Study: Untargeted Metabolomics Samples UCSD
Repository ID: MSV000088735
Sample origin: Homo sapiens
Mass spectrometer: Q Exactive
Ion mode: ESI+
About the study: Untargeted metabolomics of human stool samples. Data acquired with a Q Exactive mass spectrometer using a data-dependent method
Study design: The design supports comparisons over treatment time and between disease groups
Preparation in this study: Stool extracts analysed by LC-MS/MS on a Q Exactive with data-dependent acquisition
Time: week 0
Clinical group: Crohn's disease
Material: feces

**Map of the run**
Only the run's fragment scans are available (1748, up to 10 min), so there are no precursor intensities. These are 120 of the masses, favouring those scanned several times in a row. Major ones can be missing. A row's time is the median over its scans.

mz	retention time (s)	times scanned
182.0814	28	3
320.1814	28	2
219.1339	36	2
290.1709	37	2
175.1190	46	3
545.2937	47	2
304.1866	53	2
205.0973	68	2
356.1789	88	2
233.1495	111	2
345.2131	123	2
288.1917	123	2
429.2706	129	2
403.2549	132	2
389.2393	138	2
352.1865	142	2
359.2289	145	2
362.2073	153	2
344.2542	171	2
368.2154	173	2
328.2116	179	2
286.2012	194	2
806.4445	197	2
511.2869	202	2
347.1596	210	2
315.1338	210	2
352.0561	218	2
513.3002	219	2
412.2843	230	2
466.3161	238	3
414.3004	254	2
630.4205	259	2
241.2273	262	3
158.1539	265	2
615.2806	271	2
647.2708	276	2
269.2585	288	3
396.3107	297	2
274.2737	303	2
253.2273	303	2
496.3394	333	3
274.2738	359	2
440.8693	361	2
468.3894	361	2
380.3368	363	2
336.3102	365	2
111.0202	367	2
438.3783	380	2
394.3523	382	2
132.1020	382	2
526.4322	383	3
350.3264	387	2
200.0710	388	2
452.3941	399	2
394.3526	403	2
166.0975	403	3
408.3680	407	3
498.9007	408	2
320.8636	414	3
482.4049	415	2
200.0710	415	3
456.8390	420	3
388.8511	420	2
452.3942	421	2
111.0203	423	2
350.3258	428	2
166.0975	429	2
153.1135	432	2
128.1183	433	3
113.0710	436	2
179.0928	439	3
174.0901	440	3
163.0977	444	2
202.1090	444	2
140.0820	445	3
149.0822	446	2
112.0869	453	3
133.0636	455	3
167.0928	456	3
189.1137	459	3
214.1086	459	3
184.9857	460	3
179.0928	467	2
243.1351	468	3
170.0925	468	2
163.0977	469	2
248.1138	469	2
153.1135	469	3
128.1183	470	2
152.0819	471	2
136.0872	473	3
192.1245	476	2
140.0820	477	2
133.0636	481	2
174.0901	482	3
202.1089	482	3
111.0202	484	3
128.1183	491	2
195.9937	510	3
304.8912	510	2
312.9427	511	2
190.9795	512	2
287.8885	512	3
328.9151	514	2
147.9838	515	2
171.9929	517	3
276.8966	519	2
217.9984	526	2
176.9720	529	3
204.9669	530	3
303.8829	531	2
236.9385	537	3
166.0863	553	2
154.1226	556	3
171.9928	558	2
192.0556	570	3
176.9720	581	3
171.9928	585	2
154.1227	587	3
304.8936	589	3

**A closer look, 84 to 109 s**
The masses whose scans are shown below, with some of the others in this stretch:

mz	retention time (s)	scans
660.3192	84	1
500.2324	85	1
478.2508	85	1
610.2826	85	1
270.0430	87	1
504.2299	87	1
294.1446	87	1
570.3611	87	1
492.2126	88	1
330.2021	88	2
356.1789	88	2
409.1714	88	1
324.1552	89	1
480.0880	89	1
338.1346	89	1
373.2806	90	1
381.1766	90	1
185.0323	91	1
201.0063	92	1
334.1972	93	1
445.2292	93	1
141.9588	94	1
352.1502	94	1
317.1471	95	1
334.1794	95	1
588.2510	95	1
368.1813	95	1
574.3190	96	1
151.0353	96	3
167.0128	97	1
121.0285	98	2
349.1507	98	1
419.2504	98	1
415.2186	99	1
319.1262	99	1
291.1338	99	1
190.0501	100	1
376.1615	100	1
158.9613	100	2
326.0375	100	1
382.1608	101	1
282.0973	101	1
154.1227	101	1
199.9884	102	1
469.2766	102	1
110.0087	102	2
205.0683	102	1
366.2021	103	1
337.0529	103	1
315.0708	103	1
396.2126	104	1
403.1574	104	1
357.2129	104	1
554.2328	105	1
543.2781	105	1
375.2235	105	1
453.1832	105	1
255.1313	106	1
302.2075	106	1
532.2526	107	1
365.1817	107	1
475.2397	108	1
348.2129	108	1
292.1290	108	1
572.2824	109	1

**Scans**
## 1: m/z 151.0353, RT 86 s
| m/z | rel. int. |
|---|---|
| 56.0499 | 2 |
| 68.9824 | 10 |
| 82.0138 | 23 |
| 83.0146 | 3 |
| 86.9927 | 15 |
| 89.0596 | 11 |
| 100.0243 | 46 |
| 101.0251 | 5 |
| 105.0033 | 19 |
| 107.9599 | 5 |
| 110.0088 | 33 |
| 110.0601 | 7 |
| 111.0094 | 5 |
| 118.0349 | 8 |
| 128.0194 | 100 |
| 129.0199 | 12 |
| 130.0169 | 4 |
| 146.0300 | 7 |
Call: Reads as magnesium adduct ion (MgC5H7N2O2+). (p = 0.79)

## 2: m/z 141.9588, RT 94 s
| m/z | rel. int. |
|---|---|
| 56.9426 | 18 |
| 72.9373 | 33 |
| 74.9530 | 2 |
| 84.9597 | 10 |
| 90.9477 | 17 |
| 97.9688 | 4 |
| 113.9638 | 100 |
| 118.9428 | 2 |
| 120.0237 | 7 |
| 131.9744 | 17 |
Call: Likely inorganic or metal-containing ion. (p = 0.80)

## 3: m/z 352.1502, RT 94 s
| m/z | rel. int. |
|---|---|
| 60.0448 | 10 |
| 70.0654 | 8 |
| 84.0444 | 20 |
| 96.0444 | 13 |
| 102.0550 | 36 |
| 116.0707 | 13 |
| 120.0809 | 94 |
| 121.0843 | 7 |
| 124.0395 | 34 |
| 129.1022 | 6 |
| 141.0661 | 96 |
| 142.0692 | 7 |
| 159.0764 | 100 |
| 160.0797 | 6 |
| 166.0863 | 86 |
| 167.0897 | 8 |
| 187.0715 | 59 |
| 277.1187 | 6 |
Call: [M+H]+ of C16H21N3O6; a weak lead is Gly-Glu-Phe, NCC(=O)NC(CCC(=O)O)C(=O)NC(Cc1ccccc1)C(=O)O or something close to it. (p = 0.67). Class: Carboxylic acids and derivatives.
Peak assignments: 277.1187: C14H17N2O4+ (C2H5NO2 lost) | 187.0715: C7H11N2O4+ | 166.0863: C9H12NO2+ | 159.0764: C6H11N2O3+ | 141.0661: C6H9N2O2+ | 129.1022: C6H13N2O+ | 124.0395: C6H6NO2+ | 120.0809: C8H10N+ | 116.0707: C5H10NO2+ | 102.0550: C4H8NO2+ | 96.0444: C5H6NO+ | 84.0444: C4H6NO+ | 70.0654: C4H8N+ | 60.0448: C2H6NO+

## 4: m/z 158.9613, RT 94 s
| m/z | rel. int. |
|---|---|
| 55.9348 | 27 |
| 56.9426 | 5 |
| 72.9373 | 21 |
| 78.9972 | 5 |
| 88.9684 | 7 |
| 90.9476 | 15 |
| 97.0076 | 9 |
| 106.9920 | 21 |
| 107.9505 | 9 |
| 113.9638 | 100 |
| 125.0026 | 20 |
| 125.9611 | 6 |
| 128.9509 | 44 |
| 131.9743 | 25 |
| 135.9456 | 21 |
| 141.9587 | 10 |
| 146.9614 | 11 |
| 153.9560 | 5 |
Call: Likely salt cluster ion. (p = 0.80)

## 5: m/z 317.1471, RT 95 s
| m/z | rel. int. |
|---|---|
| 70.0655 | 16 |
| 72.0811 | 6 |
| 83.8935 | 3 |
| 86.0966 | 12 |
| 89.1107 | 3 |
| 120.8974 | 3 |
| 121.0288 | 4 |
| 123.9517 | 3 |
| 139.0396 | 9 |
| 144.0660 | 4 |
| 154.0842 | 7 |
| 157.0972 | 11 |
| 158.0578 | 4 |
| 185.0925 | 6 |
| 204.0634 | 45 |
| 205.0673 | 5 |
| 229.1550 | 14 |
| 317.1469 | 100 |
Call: Ion C15H22N2NaO4+, likely [M+Na]+ of C15H22N2O4; structure open. (p = 0.74).
Peak assignments: 317.1469: C15H22N2NaO4+ (precursor) | 229.1550: C11H21N2O3+ (C4HNaO lost) | 204.0634: C9H11NNaO3+ | 185.0925: C8H13N2O3+ | 158.0578: C8H9NNaO+ | 157.0972: C7H13N2O2+ | 154.0842: C6H13NNaO2+ | 144.0660: C6H10NO3+ | 139.0396: C7H7O3+ | 121.0288: C7H5O2+ | 86.0966: C5H12N+ | 72.0811: C4H10N+ | 70.0655: C4H8N+

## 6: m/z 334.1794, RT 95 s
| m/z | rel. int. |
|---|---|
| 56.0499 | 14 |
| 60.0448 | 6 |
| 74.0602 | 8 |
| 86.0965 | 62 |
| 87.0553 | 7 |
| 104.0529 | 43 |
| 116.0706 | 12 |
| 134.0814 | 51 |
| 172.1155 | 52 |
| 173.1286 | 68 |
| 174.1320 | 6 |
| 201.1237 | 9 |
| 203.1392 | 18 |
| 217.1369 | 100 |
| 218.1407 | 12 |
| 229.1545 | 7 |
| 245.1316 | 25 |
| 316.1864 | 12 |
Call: [M+H]+ of C14H27N3O4S; a weak lead is Met-Leu-Ala, CSCCC(N)C(=O)NC(CC(C)C)C(=O)NC(C)C(=O)O or something close to it. (p = 0.50).
Peak assignments: 245.1316: C11H21N2O2S+ (C3H7NO2 lost) | 229.1545: C11H21N2O3+ | 217.1369: C10H21N2OS+ | 203.1392: C9H19N2O3+ | 201.1237: C9H17N2O3+ | 173.1286: C8H17N2O2+ | 172.1155: C9H18NS+ | 134.0814: C5H12NO3+ | 116.0706: C5H10NO2+ | 104.0529: C4H10NS+ | 87.0553: C3H7N2O+ | 86.0965: C5H12N+ | 74.0602: C3H8NO+ | 60.0448: C2H6NO+ | 56.0499: C3H6N+
Structure candidates for C14H27N3O4S [M+H]+, most likely first: Met-Leu-Ala, CSCCC(N)C(=O)NC(CC(C)C)C(=O)NC(C)C(=O)O: 13% | Met-Ile-Ala, CCC(C)C(NC(=O)C(N)CCSC)C(=O)NC(C)C(=O)O: 9% | not listed: 78%

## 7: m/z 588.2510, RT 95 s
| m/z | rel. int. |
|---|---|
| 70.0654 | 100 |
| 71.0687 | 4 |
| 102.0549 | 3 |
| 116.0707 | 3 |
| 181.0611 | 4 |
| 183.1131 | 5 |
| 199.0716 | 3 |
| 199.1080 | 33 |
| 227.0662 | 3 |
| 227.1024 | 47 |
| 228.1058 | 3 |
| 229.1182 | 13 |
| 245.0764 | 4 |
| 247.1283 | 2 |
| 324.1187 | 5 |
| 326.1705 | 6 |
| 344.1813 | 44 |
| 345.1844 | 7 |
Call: Ion C24H38N5O12+, likely [M+H]+ of C24H37N5O12; structure open. (p = 0.99). Class: Polypeptides.
Peak assignments: 344.1813: C15H26N3O6+ | 326.1705: C15H24N3O5+ | 324.1187: C14H18N3O6+ | 229.1182: C10H17N2O4+ | 227.1024: C10H15N2O4+ | 199.1080: C9H15N2O3+ | 183.1131: C9H15N2O2+ | 181.0611: C8H9N2O3+ | 70.0654: C4H8N+
Structure candidates for C24H37N5O12 [M+H]+, most likely first: CC(C)C(NC(=O)C(CCC(=O)O)NC(=O)C1CCCN1C(=O)C(CC(=O)O)NC(=O)C(N)CCC(=O)O)C(=O)O (in silico): 17% | not listed: 83%

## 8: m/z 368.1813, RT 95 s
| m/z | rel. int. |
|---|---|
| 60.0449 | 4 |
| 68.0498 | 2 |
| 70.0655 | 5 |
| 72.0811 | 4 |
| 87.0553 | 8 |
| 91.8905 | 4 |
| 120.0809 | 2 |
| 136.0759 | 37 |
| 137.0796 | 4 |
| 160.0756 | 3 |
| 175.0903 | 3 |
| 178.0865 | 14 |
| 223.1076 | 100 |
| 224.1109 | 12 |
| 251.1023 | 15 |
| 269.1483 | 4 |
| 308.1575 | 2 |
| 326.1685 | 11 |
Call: [M+H]+ of C17H25N3O6; probably Ser-Tyr-Val, CC(C)C(NC(=O)C(Cc1ccc(O)cc1)NC(=O)C(N)CO)C(=O)O or a near isomer. (p = 0.72). Class: Carboxylic acids and derivatives.
Peak assignments: 251.1023: C12H15N2O4+ | 223.1076: C11H15N2O3+ | 178.0865: C10H12NO2+ | 136.0759: C8H10NO+ | 87.0553: C3H7N2O+ | 70.0655: C4H8N+ | 60.0449: C2H6NO+

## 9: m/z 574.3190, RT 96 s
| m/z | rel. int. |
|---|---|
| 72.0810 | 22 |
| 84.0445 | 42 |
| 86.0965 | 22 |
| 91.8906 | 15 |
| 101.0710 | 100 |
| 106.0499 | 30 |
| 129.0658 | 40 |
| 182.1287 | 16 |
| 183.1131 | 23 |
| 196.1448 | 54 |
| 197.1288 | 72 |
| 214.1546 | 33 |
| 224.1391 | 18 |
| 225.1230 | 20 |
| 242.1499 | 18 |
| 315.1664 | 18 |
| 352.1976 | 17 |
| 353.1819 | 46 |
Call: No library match. Formula candidates: C24H44N7O9+ 0.17. Small ions: 129.0658 C5H9N2O2+, 106.0499 C3H8NO3+, 101.0710 C4H9N2O+, 86.0965 C5H12N+, 84.0445 C4H6NO+, 72.0810 C4H10N+.

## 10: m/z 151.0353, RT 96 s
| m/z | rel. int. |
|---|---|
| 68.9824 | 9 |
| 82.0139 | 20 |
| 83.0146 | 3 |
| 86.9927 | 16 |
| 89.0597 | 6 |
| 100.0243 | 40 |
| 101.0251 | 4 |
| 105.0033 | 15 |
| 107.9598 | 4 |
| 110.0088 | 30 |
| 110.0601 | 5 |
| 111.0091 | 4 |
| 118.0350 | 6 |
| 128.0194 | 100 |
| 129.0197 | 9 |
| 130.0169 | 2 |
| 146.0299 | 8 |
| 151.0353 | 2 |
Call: Reads as magnesium adduct ion (MgC5H7N2O2+). (p = 0.79)

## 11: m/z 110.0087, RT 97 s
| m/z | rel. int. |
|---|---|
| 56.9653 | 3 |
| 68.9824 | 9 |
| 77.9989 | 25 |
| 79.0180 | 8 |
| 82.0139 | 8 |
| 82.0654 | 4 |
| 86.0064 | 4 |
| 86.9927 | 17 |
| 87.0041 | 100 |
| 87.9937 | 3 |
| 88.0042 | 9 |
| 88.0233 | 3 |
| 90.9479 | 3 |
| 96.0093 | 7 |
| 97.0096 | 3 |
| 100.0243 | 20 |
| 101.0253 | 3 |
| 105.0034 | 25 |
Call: Reads as magnesium adduct ion (MgC3H4NO2+). (p = 0.94)

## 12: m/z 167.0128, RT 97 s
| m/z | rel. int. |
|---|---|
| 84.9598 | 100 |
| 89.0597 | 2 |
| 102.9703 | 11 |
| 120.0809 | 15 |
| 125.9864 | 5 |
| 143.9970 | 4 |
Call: Reads as calcium adduct ion (CaC5H7N2O2+). (p = 0.86)

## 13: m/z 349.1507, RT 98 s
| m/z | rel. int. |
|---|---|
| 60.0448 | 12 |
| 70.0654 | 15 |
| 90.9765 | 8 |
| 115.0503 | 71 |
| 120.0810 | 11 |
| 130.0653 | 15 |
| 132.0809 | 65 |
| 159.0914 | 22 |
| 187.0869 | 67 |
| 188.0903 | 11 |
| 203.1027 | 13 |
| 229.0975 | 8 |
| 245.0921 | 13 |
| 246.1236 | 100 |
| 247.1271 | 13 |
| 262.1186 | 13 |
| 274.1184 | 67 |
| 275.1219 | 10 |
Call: [M+H]+ of C16H20N4O5; a weak lead is NC(CO)C(=O)NC(Cc1c[nH]c2ccccc12)C(=O)NCC(=O)O or something close to it. (p = 0.70).
Peak assignments: 274.1184: C14H16N3O3+ (C2H5NO2 lost) | 262.1186: C13H16N3O3+ (C3H5NO2 lost) | 246.1236: C13H16N3O2+ | 245.0921: C13H13N2O3+ | 229.0975: C13H13N2O2+ | 203.1027: C8H15N2O4+ | 187.0869: C11H11N2O+ | 159.0914: C10H11N2+ | 132.0809: C9H10N+ | 130.0653: C9H8N+ | 120.0810: C8H10N+ | 115.0503: C4H7N2O2+ | 70.0654: C4H8N+ | 60.0448: C2H6NO+

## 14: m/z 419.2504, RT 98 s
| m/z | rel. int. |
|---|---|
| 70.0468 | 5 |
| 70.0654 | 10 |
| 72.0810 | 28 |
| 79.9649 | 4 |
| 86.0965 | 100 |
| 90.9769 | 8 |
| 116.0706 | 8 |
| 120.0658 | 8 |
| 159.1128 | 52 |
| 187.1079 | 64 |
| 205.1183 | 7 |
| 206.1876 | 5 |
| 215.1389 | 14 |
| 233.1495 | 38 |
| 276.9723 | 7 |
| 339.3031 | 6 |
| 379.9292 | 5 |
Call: Ion C18H35N4O7+, likely [M+H]+ of C18H34N4O7; structure open. A better scan would help confirm this. (p = 0.87).
Peak assignments: 233.1495: C10H21N2O4+ | 215.1389: C10H19N2O3+ | 205.1183: C8H17N2O4+ | 187.1079: C8H15N2O3+ | 159.1128: C7H15N2O2+ | 120.0658: C4H10NO3+ | 116.0706: C5H10NO2+ | 86.0965: C5H12N+ | 72.0810: C4H10N+ | 70.0654: C4H8N+

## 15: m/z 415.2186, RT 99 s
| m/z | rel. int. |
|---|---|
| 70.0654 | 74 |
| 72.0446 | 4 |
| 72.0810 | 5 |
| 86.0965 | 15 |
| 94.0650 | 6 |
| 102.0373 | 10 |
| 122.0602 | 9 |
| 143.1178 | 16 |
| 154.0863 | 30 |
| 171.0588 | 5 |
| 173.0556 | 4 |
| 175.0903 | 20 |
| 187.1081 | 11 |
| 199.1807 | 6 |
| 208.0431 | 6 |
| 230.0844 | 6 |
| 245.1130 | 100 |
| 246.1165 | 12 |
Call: Ion C18H31N4O7+, likely [M+H]+ of C18H30N4O7; structure open. (p = 0.94). Class: Polypeptides.
Peak assignments: 245.1130: C10H17N2O5+ | 199.1807: C11H23N2O+ | 187.1081: C8H15N2O3+ | 173.0556: C6H9N2O4+ | 154.0863: C8H12NO2+ | 143.1178: C7H15N2O+ | 122.0602: C7H8NO+ | 94.0650: C6H8N+ | 86.0965: C5H12N+ | 72.0810: C4H10N+ | 72.0446: C3H6NO+ | 70.0654: C4H8N+

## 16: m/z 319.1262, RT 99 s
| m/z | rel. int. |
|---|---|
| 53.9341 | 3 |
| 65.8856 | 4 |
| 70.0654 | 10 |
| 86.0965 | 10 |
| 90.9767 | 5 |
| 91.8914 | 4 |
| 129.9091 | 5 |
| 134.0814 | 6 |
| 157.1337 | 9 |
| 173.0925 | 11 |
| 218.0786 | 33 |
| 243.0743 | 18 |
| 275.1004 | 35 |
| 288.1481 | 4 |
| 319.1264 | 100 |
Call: Ion formula probably C14H20N2NaO5+. (p = 0.74).
Peak assignments: 319.1264: C14H20N2NaO5+ (precursor) | 275.1004: C12H16N2NaO4+ (C2H4O lost) | 243.0743: C11H12N2NaO3+ (C3H8O2 lost) | 218.0786: C10H13NNaO3+ | 173.0925: C7H13N2O3+ | 157.1337: C8H17N2O+ | 134.0814: C5H12NO3+ | 86.0965: C5H12N+ | 70.0654: C4H8N+

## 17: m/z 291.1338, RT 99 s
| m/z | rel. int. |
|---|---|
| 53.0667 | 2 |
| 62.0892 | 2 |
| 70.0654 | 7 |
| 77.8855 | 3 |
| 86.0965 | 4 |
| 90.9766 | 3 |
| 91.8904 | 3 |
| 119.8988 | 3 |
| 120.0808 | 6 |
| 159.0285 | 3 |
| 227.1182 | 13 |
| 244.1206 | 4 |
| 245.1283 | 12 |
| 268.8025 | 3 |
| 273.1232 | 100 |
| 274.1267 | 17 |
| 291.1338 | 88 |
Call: Ion C15H19N2O4+, likely [M+H]+ of C15H18N2O4; structure open. (p = 0.91).
Peak assignments: 291.1338: C15H19N2O4+ (precursor) | 273.1232: C15H17N2O3+ (H2O lost) | 245.1283: C14H17N2O2+ (CH2O2 lost) | 227.1182: C14H15N2O+ (CH2O2 + H2O lost) | 120.0808: C8H10N+ | 70.0654: C4H8N+

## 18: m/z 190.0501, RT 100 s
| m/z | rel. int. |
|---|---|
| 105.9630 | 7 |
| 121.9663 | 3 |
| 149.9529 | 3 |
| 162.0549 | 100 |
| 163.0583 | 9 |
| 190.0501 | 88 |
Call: [M+H]+ of C10H7NO3; best candidate, uncertain: Kynurenic acid, O=C(O)c1cc(=O)c2ccccc2[nH]1. (p = 0.55). Class: Quinolines and derivatives.
Peak assignments: 190.0501: C10H8NO3+ (precursor) | 162.0549: C9H8NO2+ (CO lost)
Structure candidates for C10H7NO3 [M+H]+, most likely first: Kynurenic acid, O=C(O)c1cc(=O)c2ccccc2[nH]1: 55% | 8-hydroxy-2-quinolinecarboxylic acid, O=C(O)c1ccc2cccc(O)c2n1: 5% | not listed: 40%

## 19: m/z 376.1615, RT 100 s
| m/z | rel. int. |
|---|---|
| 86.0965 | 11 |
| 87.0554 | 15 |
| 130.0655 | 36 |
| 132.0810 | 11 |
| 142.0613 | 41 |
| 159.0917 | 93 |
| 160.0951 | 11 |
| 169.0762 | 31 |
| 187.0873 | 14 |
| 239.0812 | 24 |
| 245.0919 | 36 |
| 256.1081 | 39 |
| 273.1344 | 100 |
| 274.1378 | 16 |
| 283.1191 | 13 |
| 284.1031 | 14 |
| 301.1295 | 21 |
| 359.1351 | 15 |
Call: [M+H]+ of C17H21N5O5; probably NC(=O)CC(N)C(=O)NC(Cc1c[nH]c2ccccc12)C(=O)NCC(=O)O or a near isomer. (p = 0.74). Class: Polypeptides.
Peak assignments: 359.1351: C17H19N4O5+ (NH3 lost) | 301.1295: C15H17N4O3+ (C2H5NO2 lost) | 284.1031: C15H14N3O3+ (C2H8N2O2 lost) | 283.1191: C15H15N4O2+ (C2H7NO3 lost) | 273.1344: C14H17N4O2+ | 256.1081: C14H14N3O2+ | 245.0919: C13H13N2O3+ | 239.0812: C14H11N2O2+ | 187.0873: C11H11N2O+ | 169.0762: C11H9N2+ | 159.0917: C10H11N2+ | 142.0613: C5H8N3O2+ | 132.0810: C9H10N+ | 130.0655: C9H8N+ | 87.0554: C3H7N2O+ | 86.0965: C5H12N+

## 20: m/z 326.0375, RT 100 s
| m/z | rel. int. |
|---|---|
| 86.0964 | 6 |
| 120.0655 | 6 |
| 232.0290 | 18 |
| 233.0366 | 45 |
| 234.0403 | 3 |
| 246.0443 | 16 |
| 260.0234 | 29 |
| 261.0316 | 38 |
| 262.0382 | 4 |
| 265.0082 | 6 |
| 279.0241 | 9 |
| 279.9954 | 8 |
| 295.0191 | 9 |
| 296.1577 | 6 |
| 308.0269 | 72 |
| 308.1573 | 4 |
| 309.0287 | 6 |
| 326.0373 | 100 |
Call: Likely Urothion, CSc1c(C(O)CO)sc2nc3nc(N)[nH]c(=O)c3nc12 (C11H11N5O3S2, [M+H]+). (p = 0.76). Class: Pteridines and derivatives.
Peak assignments: 326.0373: C11H12N5O3S2+ (precursor) | 308.0269: C11H10N5O2S2+ (H2O lost) | 295.0191: C10H9N5O2S2+• | 279.9954: C9H6N5O2S2+ (C2H6O lost) | 279.0241: C10H9N5OS2+• | 261.0316: C10H7N5O2S+• | 260.0234: C10H6N5O2S+ | 246.0443: C10H8N5OS+ (CH4O2S lost) | 233.0366: C9H7N5OS+• | 232.0290: C9H6N5OS+ (C2H6O2S lost)
Structure candidates for C11H11N5O3S2 [M+H]+, most likely first: Urothion, CSc1c(C(O)CO)sc2nc3nc(N)[nH]c(=O)c3nc12: 76% | not listed: 24%

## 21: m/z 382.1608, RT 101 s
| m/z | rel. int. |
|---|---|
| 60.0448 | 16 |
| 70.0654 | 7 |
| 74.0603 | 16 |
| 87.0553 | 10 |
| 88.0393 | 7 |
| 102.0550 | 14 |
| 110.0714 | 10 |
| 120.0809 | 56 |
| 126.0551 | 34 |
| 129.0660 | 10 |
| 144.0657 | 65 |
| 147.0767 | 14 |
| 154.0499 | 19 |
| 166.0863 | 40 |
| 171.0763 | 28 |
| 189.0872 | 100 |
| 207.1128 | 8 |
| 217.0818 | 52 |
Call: [M+H]+ of C17H23N3O7; probably Ser-Glu-Phe, NC(CO)C(=O)NC(CCC(=O)O)C(=O)NC(Cc1ccccc1)C(=O)O or a near isomer. (p = 0.72).
Peak assignments: 217.0818: C8H13N2O5+ | 207.1128: C11H15N2O2+ | 189.0872: C7H13N2O4+ | 171.0763: C7H11N2O3+ | 166.0863: C9H12NO2+ | 154.0499: C7H8NO3+ | 147.0767: C5H11N2O3+ | 144.0657: C6H10NO3+ | 129.0660: C5H9N2O2+ | 126.0551: C6H8NO2+ | 120.0809: C8H10N+ | 110.0714: C5H8N3+ | 102.0550: C4H8NO2+ | 88.0393: C3H6NO2+ | 87.0553: C3H7N2O+ | 74.0603: C3H8NO+ | 70.0654: C4H8N+ | 60.0448: C2H6NO+

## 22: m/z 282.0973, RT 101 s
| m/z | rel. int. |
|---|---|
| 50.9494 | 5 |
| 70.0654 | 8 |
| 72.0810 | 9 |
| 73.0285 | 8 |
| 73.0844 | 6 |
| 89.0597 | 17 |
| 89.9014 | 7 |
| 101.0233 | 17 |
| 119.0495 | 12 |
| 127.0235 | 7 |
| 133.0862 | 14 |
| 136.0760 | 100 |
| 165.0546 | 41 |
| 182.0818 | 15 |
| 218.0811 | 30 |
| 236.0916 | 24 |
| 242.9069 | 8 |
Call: Likely O=C(O)CCC(=O)NC(Cc1ccc(O)cc1)C(=O)O (C13H15NO6, [M+H]+). (p = 0.71). Class: Carboxylic acids and derivatives.
Peak assignments: 236.0916: C12H14NO4+ (CH2O2 lost) | 218.0811: C12H12NO3+ (CH2O2 + H2O lost) | 182.0818: C9H12NO3+ (*NC(Cc1ccc(O)cc1)C(=O)O) | 165.0546: C9H9O3+ (*C(Cc1ccc(O)cc1)C(=O)O) | 136.0760: C8H10NO+ tyrosine immonium | 119.0495: C8H7O+ | 101.0233: C4H5O3+ (*C(=O)CCC(=O)O) | 89.0597: C4H9O2+ | 73.0285: C3H5O2+ | 72.0810: C4H10N+ | 70.0654: C4H8N+
Structure candidates for C13H15NO6 [M+H]+, most likely first: O=C(O)CCC(=O)NC(Cc1ccc(O)cc1)C(=O)O: 71% | not listed: 29%

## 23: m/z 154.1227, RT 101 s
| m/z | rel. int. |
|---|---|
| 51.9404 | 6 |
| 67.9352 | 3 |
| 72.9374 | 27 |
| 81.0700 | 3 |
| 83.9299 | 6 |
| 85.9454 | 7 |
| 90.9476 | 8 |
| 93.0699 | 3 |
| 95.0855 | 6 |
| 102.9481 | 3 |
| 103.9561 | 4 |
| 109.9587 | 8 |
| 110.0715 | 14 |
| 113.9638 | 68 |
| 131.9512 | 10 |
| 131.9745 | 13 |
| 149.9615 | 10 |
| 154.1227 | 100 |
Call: Likely inorganic or metal-containing ion. (p = 0.80)

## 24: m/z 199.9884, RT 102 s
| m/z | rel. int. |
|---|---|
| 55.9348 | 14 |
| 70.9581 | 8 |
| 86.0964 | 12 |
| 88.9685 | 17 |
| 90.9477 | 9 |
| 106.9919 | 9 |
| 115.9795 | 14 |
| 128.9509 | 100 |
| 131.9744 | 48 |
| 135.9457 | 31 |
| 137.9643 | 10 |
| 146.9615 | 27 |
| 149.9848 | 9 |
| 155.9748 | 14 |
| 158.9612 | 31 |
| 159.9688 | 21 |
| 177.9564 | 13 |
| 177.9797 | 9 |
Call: Likely inorganic or metal-containing ion. (p = 0.80)

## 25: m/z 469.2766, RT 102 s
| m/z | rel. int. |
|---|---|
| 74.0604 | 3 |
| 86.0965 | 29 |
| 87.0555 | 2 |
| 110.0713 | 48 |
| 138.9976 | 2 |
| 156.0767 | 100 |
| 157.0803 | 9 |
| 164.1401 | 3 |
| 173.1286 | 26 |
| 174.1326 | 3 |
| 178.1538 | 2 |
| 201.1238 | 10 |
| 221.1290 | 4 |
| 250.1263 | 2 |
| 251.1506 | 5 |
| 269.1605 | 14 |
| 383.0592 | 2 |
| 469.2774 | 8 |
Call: Ion C21H37N6O6+, likely [M+H]+ of C21H36N6O6; structure open. (p = 0.98). Class: Polypeptides.
Peak assignments: 469.2774: C21H37N6O6+ (precursor) | 269.1605: C12H21N4O3+ | 251.1506: C12H19N4O2+ | 221.1290: C12H17N2O2+ | 201.1238: C9H17N2O3+ | 173.1286: C8H17N2O2+ | 156.0767: C6H10N3O2+ | 110.0713: C5H8N3+ | 86.0965: C5H12N+

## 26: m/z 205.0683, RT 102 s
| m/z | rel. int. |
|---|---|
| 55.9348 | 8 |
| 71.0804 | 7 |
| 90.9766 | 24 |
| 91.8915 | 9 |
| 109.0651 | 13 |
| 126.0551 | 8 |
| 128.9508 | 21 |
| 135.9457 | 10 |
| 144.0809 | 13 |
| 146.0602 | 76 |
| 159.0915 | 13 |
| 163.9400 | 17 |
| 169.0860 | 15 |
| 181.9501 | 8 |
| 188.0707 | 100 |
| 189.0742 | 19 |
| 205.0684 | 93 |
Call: Ion formula probably C6H14NaO6+. Much of the strong signal is not assigned to this ion.

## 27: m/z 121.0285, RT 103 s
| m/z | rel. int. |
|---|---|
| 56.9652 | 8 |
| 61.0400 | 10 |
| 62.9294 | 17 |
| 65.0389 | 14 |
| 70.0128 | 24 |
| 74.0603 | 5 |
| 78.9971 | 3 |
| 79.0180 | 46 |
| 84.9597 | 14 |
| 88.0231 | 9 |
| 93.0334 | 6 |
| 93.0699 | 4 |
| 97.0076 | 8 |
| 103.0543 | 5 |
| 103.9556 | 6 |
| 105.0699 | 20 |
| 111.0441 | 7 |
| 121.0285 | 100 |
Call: Ion formula probably C7H5O2+.

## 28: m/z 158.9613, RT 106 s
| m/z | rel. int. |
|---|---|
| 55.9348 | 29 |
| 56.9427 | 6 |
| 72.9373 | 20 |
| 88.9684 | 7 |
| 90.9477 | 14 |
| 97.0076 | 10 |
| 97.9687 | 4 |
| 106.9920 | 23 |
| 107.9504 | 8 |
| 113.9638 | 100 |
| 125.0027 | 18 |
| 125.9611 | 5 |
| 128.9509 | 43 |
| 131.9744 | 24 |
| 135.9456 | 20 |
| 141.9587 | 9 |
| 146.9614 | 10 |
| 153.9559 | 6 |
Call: Likely inorganic or metal-containing ion. (p = 0.80)

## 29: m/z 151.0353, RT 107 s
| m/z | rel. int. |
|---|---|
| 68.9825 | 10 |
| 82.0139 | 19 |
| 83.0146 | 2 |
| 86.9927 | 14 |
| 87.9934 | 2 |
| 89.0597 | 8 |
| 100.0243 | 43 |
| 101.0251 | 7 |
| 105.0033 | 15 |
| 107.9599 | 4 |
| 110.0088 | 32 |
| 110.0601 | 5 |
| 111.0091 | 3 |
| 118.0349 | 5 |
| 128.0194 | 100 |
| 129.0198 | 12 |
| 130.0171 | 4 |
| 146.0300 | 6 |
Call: Reads as magnesium adduct ion (MgC5H7N2O2+). (p = 0.79)

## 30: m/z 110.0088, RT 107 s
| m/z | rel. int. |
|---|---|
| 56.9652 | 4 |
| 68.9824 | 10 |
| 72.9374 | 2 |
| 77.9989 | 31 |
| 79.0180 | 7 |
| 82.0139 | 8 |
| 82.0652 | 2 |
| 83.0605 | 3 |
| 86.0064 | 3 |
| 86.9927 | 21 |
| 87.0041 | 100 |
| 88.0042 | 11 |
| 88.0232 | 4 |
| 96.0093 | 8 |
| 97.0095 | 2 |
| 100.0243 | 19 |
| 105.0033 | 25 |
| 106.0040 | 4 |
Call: Reads as magnesium adduct ion (MgC3H4NO2+). (p = 0.94)

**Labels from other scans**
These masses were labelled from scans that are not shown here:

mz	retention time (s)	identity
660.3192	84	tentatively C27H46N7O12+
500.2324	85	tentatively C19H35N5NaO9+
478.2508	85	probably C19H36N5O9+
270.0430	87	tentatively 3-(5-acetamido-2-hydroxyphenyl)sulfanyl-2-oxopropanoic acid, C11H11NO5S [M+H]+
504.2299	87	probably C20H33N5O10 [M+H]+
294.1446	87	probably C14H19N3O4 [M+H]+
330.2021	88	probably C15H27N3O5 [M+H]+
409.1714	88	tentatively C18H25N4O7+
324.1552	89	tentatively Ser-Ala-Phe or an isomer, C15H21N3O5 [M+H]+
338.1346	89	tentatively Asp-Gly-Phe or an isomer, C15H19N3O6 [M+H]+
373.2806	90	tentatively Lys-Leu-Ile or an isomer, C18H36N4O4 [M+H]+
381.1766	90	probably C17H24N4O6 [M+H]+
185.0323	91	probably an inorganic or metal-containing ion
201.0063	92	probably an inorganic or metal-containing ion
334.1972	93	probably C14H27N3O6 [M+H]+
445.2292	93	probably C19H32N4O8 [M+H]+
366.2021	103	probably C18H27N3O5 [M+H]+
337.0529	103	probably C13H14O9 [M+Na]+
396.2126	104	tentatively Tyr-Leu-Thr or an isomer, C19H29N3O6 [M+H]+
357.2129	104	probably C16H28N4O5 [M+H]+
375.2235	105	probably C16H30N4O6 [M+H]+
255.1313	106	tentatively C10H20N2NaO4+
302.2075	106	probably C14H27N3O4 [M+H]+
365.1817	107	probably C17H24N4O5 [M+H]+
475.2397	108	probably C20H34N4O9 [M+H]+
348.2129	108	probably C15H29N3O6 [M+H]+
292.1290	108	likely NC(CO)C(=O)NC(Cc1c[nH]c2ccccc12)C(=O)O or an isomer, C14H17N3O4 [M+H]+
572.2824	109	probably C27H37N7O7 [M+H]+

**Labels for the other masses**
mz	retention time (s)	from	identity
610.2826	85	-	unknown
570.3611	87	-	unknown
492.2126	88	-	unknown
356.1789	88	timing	probably [M+Na]+ of the molecule that gives 334.1972 (C14H27N3O6)
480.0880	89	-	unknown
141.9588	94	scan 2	probably an inorganic or metal-containing ion
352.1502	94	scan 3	tentatively Gly-Glu-Phe or an isomer, C16H21N3O6 [M+H]+
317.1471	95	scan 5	probably C15H22N2O4 [M+Na]+
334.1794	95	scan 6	tentatively Met-Leu-Ala or an isomer, C14H27N3O4S [M+H]+
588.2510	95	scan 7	probably C24H37N5O12 [M+H]+
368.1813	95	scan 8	likely Ser-Tyr-Val or an isomer, C17H25N3O6 [M+H]+
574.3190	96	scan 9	unknown
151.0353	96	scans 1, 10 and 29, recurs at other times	probably a magnesium adduct ion (perhaps background, or a peak's tail)
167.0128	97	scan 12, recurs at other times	probably a calcium adduct ion (perhaps background, or a peak's tail)
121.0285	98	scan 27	tentatively C7H5O2+
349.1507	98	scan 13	tentatively NC(CO)C(=O)NC(Cc1c[nH]c2ccccc12)C(=O)NCC(=O)O or an isomer, C16H20N4O5 [M+H]+
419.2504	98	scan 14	probably C18H34N4O7 [M+H]+
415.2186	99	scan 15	probably C18H30N4O7 [M+H]+
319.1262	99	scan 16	tentatively C14H20N2NaO5+
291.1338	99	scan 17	probably C15H18N2O4 [M+H]+
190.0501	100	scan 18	tentatively Kynurenic acid, C10H7NO3 [M+H]+
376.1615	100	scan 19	likely NC(=O)CC(N)C(=O)NC(Cc1c[nH]c2ccccc12)C(=O)NCC(=O)O or an isomer, C17H21N5O5 [M+H]+
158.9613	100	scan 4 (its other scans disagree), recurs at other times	probably a salt cluster ion (perhaps background, or a peak's tail)
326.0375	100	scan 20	likely Urothion, C11H11N5O3S2 [M+H]+
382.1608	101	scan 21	likely Ser-Glu-Phe or an isomer, C17H23N3O7 [M+H]+
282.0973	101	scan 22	likely O=C(O)CCC(=O)NC(Cc1ccc(O)cc1)C(=O)O, C13H15NO6 [M+H]+
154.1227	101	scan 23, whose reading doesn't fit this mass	unknown
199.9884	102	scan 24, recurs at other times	probably an inorganic or metal-containing ion (perhaps background, or a peak's tail)
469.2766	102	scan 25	probably C21H36N6O6 [M+H]+
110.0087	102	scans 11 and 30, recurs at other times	probably a magnesium adduct ion (perhaps background, or a peak's tail)
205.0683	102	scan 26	tentatively C6H14NaO6+ (the spectrum may be mixed)
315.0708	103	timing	probably [M+H]+ of the molecule that gives 337.0529 (C13H14O9)
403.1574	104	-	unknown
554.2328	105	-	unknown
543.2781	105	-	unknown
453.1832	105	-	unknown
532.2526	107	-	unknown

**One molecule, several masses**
- At 93 s, 2 masses probably come from one molecule, C14H27N3O6: 334.1972 [M+H]+ and 356.1789 [M+Na]+.
- At 103 s, 2 masses probably come from one molecule, C13H14O9: 337.0529 [M+Na]+ and 315.0708 [M+H]+.